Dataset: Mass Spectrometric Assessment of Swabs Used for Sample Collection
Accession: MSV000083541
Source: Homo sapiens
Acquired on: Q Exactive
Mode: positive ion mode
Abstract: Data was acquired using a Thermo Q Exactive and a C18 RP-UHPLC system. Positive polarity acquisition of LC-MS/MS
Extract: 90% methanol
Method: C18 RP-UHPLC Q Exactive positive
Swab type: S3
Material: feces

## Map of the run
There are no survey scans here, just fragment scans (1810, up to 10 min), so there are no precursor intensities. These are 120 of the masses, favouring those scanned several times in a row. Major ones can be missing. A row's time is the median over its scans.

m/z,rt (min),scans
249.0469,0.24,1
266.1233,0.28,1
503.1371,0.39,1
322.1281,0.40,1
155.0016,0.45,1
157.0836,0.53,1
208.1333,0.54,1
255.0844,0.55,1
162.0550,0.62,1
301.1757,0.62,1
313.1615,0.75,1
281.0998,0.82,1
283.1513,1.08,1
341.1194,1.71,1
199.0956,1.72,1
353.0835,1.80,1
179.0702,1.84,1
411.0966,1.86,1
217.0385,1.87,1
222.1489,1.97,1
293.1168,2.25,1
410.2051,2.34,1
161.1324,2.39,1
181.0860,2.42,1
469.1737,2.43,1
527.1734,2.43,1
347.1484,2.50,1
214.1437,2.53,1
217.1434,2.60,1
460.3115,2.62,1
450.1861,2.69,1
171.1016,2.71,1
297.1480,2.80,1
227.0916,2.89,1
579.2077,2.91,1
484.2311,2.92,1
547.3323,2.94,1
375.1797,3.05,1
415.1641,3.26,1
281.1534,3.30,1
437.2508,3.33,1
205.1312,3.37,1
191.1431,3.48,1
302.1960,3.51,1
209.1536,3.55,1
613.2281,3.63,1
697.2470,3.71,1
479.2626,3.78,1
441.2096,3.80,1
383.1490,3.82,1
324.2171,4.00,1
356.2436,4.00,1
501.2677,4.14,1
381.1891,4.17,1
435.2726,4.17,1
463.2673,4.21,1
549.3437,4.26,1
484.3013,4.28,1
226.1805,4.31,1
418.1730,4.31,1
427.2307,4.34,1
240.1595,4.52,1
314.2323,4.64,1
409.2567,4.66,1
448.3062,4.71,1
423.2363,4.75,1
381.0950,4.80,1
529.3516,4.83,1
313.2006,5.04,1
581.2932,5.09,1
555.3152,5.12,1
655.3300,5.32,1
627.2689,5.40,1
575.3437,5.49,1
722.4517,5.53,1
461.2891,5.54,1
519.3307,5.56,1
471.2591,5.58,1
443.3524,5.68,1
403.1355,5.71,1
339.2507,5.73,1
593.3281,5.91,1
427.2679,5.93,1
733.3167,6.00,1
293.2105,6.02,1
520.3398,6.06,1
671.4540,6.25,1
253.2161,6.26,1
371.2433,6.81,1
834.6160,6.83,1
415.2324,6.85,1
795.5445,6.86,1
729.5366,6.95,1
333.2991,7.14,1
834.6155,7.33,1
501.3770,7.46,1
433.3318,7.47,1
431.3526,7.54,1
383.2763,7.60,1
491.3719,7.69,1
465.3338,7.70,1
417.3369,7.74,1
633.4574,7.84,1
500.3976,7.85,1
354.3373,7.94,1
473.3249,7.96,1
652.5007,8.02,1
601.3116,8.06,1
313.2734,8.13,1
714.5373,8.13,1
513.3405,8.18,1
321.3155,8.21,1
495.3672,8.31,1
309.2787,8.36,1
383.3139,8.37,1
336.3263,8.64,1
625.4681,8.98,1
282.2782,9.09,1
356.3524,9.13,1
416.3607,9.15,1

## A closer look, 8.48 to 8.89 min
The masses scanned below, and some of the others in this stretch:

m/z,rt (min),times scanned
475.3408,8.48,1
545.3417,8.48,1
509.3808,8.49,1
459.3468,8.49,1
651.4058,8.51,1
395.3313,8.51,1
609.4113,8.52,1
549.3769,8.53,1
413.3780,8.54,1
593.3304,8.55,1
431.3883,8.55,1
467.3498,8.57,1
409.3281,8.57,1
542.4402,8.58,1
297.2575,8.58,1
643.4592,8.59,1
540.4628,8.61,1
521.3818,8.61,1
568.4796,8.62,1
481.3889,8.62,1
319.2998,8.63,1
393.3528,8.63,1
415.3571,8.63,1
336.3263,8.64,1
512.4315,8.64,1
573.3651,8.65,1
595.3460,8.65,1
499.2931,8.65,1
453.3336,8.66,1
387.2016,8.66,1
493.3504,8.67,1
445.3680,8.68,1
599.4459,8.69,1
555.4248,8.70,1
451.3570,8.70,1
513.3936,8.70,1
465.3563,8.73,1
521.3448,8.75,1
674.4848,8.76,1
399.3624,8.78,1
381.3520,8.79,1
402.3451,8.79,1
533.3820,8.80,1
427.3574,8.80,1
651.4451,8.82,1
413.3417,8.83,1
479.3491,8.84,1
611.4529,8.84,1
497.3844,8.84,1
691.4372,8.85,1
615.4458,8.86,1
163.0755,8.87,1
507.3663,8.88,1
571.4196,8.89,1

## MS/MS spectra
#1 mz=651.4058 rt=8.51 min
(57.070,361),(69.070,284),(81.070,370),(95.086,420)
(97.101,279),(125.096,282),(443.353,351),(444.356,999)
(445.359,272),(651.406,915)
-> Small ions: 97.101 C7H13+, 95.086 C7H11+, 81.070 C6H9+, 69.070 C5H9+, 57.070 C4H9+. Formula candidates: C31H59N2O12+ 0.13. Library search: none.

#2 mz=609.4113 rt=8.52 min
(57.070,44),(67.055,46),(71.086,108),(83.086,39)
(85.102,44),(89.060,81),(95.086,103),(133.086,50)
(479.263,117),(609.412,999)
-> Small ions: 95.086 C7H11+, 89.060 C4H9O2+, 85.102 C6H13+, 83.086 C6H11+, 71.086 C5H11+, 67.055 C5H7+, 57.070 C4H9+. No formula scored well. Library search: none.

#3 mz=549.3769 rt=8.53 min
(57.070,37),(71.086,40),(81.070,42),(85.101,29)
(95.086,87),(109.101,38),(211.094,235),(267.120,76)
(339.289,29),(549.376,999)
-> Ion formula probably C30H54NaO7+.
Peak formulas, by exact mass:
- 549.376: precursor
- 211.094: C9H16NaO4+
- 109.101: C8H13+
- 95.086: C7H11+
- 85.101: C6H13+
- 81.070: C6H9+
- 71.086: C5H11+
- 57.070: C4H9+

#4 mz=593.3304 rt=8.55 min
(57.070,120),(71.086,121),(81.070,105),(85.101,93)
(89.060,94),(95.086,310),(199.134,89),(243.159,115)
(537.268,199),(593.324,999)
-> Precursor loses C4H8 to 537.268. Small ions: 95.086 C7H11+, 89.060 C4H9O2+, 85.101 C6H13+, 81.070 C6H9+, 71.086 C5H11+, 57.070 C4H9+. No formula scored well. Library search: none.

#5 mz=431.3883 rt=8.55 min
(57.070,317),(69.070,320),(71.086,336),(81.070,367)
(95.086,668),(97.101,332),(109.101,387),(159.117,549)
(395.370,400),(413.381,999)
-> C29H51O2+; most likely C29H50O2 as [M+H]+. No structure assigned.
Ranked candidates for C29H50O2 [M+H]+:
- Stigmast-4-ene-3,6-diol, CCC(CCC(C)C1CCC2C3CC(O)C4=CC(O)CCC4(C)C3CCC12C)C(C)C, p=19%
- CCC(CCC(C)C1CCC2C3CC4OC45CC(O)CCC5(C)C3CCC12C)C(C)C, p=4%
- 24-Ethylcholest-14-ene-3,16-diol, CCC(CCC(C)C1C(O)C=C2C3CCC4CC(O)CCC4(C)C3CCC21C)C(C)C, p=4%
- not listed, p=73%
Peak formulas, by exact mass:
- 159.117: C12H15+
- 109.101: C8H13+
- 97.101: C7H13+
- 95.086: C7H11+
- 81.070: C6H9+
- 71.086: C5H11+
- 69.070: C5H9+
- 57.070: C4H9+

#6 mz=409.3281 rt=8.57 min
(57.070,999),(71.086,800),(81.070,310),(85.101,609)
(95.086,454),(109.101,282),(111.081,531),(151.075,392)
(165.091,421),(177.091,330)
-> Small ions: 111.081 C7H11O+, 109.101 C8H13+, 95.086 C7H11+, 85.101 C6H13+, 81.070 C6H9+, 71.086 C5H11+, 57.070 C4H9+. No formula scored well. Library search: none.

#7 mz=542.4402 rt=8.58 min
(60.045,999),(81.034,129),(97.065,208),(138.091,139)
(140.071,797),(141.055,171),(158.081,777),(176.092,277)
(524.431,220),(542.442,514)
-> Ion formula probably C31H60NO6+. This scan alone may not settle the call.
Peak formulas, by exact mass:
- 542.442: precursor
- 524.431: C31H58NO5+ loss of H2O
- 176.092: C7H14NO4+
- 158.081: C7H12NO3+
- 141.055: C7H9O3+
- 140.071: C7H10NO2+
- 138.091: C8H12NO+
- 97.065: C6H9O+
- 81.034: C5H5O+
- 60.045: C2H6NO+

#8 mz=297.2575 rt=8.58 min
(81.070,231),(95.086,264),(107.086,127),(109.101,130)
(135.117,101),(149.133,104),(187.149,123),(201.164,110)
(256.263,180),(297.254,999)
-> Small ions: 149.133 C11H17+, 135.117 C10H15+, 109.101 C8H13+, 107.086 C8H11+, 95.086 C7H11+, 81.070 C6H9+. No formula scored well. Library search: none.

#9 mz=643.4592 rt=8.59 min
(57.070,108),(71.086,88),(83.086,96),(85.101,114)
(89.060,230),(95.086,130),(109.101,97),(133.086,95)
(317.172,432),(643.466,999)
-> Small ions: 109.101 C8H13+, 95.086 C7H11+, 89.060 C4H9O2+, 85.101 C6H13+, 83.086 C6H11+, 71.086 C5H11+, 57.070 C4H9+. No formula scored well. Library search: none.

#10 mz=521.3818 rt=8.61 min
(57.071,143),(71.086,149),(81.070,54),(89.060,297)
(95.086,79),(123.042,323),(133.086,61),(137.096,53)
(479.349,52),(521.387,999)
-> Small ions: 95.086 C7H11+, 89.060 C4H9O2+, 81.070 C6H9+, 71.086 C5H11+, 57.071 C4H9+. Formula candidates: C29H54NaO6+ 0.10. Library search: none.

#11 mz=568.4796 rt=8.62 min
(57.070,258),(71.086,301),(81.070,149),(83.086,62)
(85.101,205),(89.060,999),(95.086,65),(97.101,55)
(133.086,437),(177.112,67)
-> [M+NH4]+ of C30H62O8; a weak lead is CCCCCCCCCCCCCCCCOCCOCCOCCOCCOCCOCCOCCO or something close to it.
Peak formulas, by exact mass:
- 97.101: C7H13+
- 95.086: C7H11+
- 85.101: C6H13+
- 83.086: C6H11+
- 81.070: C6H9+
- 71.086: C5H11+
- 57.070: C4H9+

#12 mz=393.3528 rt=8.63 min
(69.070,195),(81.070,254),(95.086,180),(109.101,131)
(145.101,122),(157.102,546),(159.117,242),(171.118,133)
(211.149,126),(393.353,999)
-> C29H45+; most likely C29H48O2 as [M+H-2H2O]+. No structure assigned. This scan alone may not settle the call.
Peak formulas, by exact mass:
- 393.353: precursor
- 211.149: C16H19+
- 171.118: C13H15+
- 159.117: C12H15+
- 157.102: C12H13+
- 145.101: C11H13+
- 109.101: C8H13+
- 95.086: C7H11+
- 81.070: C6H9+
- 69.070: C5H9+

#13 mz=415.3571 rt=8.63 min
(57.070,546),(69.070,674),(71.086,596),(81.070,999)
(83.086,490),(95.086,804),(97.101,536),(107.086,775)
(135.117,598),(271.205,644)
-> The ion is C28H47O2+.
Peak formulas, by exact mass:
- 271.205: C19H27O+
- 135.117: C10H15+
- 107.086: C8H11+
- 97.101: C7H13+
- 95.086: C7H11+
- 83.086: C6H11+
- 81.070: C6H9+
- 71.086: C5H11+
- 69.070: C5H9+
- 57.070: C4H9+

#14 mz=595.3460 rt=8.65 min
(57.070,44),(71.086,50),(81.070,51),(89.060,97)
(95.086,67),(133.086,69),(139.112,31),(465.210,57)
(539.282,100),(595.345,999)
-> Small ions: 139.112 C9H15O+, 95.086 C7H11+, 89.060 C4H9O2+, 81.070 C6H9+, 71.086 C5H11+, 57.070 C4H9+. Formula candidates: C30H52NaO10+ 0.21. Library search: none.

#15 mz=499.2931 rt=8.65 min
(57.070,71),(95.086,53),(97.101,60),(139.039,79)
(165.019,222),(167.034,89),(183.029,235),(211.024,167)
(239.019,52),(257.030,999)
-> Small ions: 139.039 C7H7O3+, 97.101 C7H13+, 95.086 C7H11+, 57.070 C4H9+. Formula candidates: C23H47O9S+ 0.11. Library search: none.

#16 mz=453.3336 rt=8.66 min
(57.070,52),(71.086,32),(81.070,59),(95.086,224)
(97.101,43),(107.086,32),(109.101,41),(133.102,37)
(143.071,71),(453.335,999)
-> Small ions: 143.071 C7H11O3+, 109.101 C8H13+, 107.086 C8H11+, 97.101 C7H13+, 95.086 C7H11+, 81.070 C6H9+, 71.086 C5H11+, 57.070 C4H9+. Formula candidates: C23H50O6P+ 0.36; C25H45N2O5+ 0.17. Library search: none.

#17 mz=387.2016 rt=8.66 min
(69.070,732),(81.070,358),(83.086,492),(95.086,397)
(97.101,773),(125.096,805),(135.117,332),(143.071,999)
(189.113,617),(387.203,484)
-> C19H31O8+; most likely C19H30O8 as [M+H]+. No structure assigned. This scan alone may not settle the call.
Peak formulas, by exact mass:
- 387.203: precursor
- 189.113: C9H17O4+
- 143.071: C7H11O3+
- 135.117: C10H15+
- 97.101: C7H13+
- 95.086: C7H11+
- 83.086: C6H11+
- 81.070: C6H9+
- 69.070: C5H9+

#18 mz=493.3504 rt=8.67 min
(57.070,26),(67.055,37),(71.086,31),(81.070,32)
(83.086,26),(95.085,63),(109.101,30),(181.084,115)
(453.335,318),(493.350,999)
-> C27H50NaO6+; most likely C27H50O6 as [M+Na]+. No structure assigned.

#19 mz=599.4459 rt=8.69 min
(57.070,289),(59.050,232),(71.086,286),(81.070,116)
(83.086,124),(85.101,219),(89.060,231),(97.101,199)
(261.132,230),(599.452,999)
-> Small ions: 97.101 C7H13+, 89.060 C4H9O2+, 85.101 C6H13+, 83.086 C6H11+, 81.070 C6H9+, 71.086 C5H11+, 59.050 C3H7O+, 57.070 C4H9+. No formula scored well. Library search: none.

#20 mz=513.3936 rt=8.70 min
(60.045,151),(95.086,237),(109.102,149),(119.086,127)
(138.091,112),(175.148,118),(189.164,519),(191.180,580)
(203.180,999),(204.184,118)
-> Ion formula probably C33H53O4+.
Peak formulas, by exact mass:
- 203.180: C15H23+
- 191.180: C14H23+
- 189.164: C14H21+
- 175.148: C13H19+
- 119.086: C9H11+
- 109.102: C8H13+
- 95.086: C7H11+

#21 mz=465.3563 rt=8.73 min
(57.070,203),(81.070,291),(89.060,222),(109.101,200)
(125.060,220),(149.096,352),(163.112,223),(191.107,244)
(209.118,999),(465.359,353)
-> Ion formula probably C28H49O5+. This scan alone may not settle the call.
Peak formulas, by exact mass:
- 465.359: precursor
- 209.118: C12H17O3+
- 191.107: C12H15O2+
- 163.112: C11H15O+
- 149.096: C10H13O+
- 125.060: C7H9O2+
- 109.101: C8H13+
- 81.070: C6H9+
- 57.070: C4H9+

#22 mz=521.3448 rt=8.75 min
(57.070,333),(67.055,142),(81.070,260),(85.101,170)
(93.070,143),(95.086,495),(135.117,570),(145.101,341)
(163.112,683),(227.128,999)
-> C28H50NaO7+; most likely C28H50O7 as [M+Na]+. No structure assigned. This scan alone may not settle the call.
Peak formulas, by exact mass:
- 227.128: C12H19O4+
- 163.112: C11H15O+
- 145.101: C11H13+
- 135.117: C10H15+
- 95.086: C7H11+
- 93.070: C7H9+
- 85.101: C6H13+
- 81.070: C6H9+
- 67.055: C5H7+
- 57.070: C4H9+

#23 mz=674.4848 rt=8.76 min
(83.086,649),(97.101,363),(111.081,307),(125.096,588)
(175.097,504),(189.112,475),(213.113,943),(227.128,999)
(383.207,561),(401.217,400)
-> Ion formula probably C36H68NO10+.
Peak formulas, by exact mass:
- 401.217: C20H33O8+
- 227.128: C12H19O4+
- 213.113: C11H17O4+
- 189.112: C9H17O4+
- 175.097: C8H15O4+
- 111.081: C7H11O+
- 97.101: C7H13+
- 83.086: C6H11+

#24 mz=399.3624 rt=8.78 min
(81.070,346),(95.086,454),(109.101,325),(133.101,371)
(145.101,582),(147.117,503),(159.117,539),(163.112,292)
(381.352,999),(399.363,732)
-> Precursor loses H2O to 381.352. Small ions: 163.112 C11H15O+, 159.117 C12H15+, 147.117 C11H15+, 145.101 C11H13+, 109.101 C8H13+, 95.086 C7H11+, 81.070 C6H9+. No formula scored well. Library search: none.

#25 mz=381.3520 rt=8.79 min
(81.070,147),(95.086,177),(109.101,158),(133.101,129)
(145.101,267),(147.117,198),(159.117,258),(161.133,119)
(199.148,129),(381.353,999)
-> C28H45+; most likely C28H48O2 as [M+H-2H2O]+. No structure assigned. Likely class: Steroids and steroid derivatives.
Peak formulas, by exact mass:
- 381.353: precursor
- 199.148: C15H19+
- 161.133: C12H17+
- 159.117: C12H15+
- 147.117: C11H15+
- 145.101: C11H13+
- 109.101: C8H13+
- 95.086: C7H11+
- 81.070: C6H9+

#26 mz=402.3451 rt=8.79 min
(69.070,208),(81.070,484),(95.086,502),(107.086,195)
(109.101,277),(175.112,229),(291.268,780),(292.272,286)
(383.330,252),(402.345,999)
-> C27H45O2+; most likely C27H44O2 as [M+H]+. No structure assigned. What was isolated is the M+1 isotope of that ion.

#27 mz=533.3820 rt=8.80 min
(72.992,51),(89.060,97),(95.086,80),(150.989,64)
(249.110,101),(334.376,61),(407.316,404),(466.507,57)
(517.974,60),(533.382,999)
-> Ion formula probably C30H54NaO6+. Another ion of the same compound would help confirm this.
Peak formulas, by exact mass:
- 533.382: precursor
- 407.316: C25H43O4+
- 249.110: C12H18NaO4+
- 95.086: C7H11+
- 72.992: C2HO3+

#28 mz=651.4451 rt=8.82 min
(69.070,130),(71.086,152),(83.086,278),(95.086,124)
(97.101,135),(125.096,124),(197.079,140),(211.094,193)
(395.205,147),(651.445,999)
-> Ion formula probably C35H64NaO9+.
Peak formulas, by exact mass:
- 651.445: precursor
- 395.205: C19H32NaO7+
- 211.094: C9H16NaO4+
- 197.079: C8H14NaO4+
- 97.101: C7H13+
- 95.086: C7H11+
- 83.086: C6H11+
- 71.086: C5H11+
- 69.070: C5H9+

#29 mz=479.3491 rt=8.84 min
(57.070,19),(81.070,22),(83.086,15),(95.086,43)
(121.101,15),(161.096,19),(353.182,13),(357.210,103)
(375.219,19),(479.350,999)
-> Ion formula probably C30H48NaO3+.
Ranked candidates for C30H48O3 [M+Na]+:
- Testosterone undecanoate, CCCCCCCCCCC(=O)OC1CCC2C3CCC4=CC(=O)CCC4(C)C3CCC12C, p=17%
- not listed, p=83%
Peak formulas, by exact mass:
- 479.350: precursor
- 161.096: C11H13O+
- 95.086: C7H11+
- 83.086: C6H11+
- 81.070: C6H9+
- 57.070: C4H9+

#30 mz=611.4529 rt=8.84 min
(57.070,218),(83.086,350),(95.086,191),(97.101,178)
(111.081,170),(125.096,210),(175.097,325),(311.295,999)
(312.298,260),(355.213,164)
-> Small ions: 111.081 C7H11O+, 97.101 C7H13+, 95.086 C7H11+, 83.086 C6H11+, 57.070 C4H9+. Formula candidates: C35H63O8+ 0.48. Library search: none.

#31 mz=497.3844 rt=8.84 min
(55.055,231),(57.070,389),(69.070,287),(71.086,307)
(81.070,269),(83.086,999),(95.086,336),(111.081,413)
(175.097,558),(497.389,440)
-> Ion formula probably C29H53O6+.
Peak formulas, by exact mass:
- 497.389: precursor
- 175.097: C8H15O4+
- 111.081: C7H11O+
- 95.086: C7H11+
- 83.086: C6H11+
- 81.070: C6H9+
- 71.086: C5H11+
- 69.070: C5H9+
- 57.070: C4H9+
- 55.055: C4H7+

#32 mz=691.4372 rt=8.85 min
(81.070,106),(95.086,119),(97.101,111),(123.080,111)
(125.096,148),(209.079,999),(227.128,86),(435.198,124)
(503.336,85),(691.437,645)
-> Small ions: 123.080 C8H11O+, 97.101 C7H13+, 95.086 C7H11+, 81.070 C6H9+. Formula candidates: C37H64NaO10+ 0.18. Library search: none.

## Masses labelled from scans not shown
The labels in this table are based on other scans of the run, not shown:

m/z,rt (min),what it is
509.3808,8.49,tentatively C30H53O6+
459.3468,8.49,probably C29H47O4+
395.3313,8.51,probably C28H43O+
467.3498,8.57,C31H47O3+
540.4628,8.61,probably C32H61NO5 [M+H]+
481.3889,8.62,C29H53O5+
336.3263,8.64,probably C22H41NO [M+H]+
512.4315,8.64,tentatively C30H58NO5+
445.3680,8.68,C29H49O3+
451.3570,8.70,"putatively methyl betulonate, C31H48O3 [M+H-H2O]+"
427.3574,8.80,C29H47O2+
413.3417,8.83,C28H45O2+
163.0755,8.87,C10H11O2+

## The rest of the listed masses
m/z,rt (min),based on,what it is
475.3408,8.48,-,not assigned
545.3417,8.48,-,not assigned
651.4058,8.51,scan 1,not assigned
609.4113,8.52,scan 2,not assigned
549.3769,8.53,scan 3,tentatively C30H54NaO7+
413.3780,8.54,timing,probably [M+H-H2O]+ of the molecule that gives 431.3883 (C29H50O2)
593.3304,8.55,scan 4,not assigned
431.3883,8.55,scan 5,probably C29H50O2 [M+H]+
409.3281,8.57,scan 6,not assigned
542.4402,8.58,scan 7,tentatively C31H60NO6+
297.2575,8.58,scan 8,not assigned
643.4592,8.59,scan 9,not assigned
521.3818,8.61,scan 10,not assigned
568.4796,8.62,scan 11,"tentatively CCCCCCCCCCCCCCCCOCCOCCOCCOCCOCCOCCOCCO or an isomer, C30H62O8 [M+NH4]+, usually a lab contaminant"
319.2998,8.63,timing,probably [M+H-NH3]+ of the molecule that gives 336.3263 (C22H41NO)
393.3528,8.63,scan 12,probably C29H48O2 [M+H-2H2O]+
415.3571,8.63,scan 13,C28H47O2+
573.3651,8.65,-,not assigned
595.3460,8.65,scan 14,not assigned
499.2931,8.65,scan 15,not assigned
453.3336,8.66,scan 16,not assigned
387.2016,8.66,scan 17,probably C19H30O8 [M+H]+
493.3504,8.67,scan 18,probably C27H50O6 [M+Na]+
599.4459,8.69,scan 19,not assigned
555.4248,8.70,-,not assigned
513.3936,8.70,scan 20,tentatively C33H53O4+
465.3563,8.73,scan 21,tentatively C28H49O5+
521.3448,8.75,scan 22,probably C28H50O7 [M+Na]+
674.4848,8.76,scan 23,tentatively C36H68NO10+
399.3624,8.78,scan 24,not assigned
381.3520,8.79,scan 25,probably C28H48O2 [M+H-2H2O]+
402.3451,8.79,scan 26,perhaps an isotope peak of C27H45O2+
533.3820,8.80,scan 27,tentatively C30H54NaO6+
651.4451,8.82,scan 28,tentatively C35H64NaO9+
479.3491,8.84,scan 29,tentatively C30H48NaO3+
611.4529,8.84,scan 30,not assigned
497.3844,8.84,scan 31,tentatively C29H53O6+
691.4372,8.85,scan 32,not assigned
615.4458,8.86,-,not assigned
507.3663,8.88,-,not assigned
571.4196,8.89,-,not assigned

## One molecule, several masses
- At 8.55 min, 2 masses probably come from one molecule, C29H50O2: 431.3883 [M+H]+ and 413.3780 [M+H-H2O]+.
- At 8.64 min, 2 masses probably come from one molecule, C22H41NO: 336.3263 [M+H]+ and 319.2998 [M+H-NH3]+.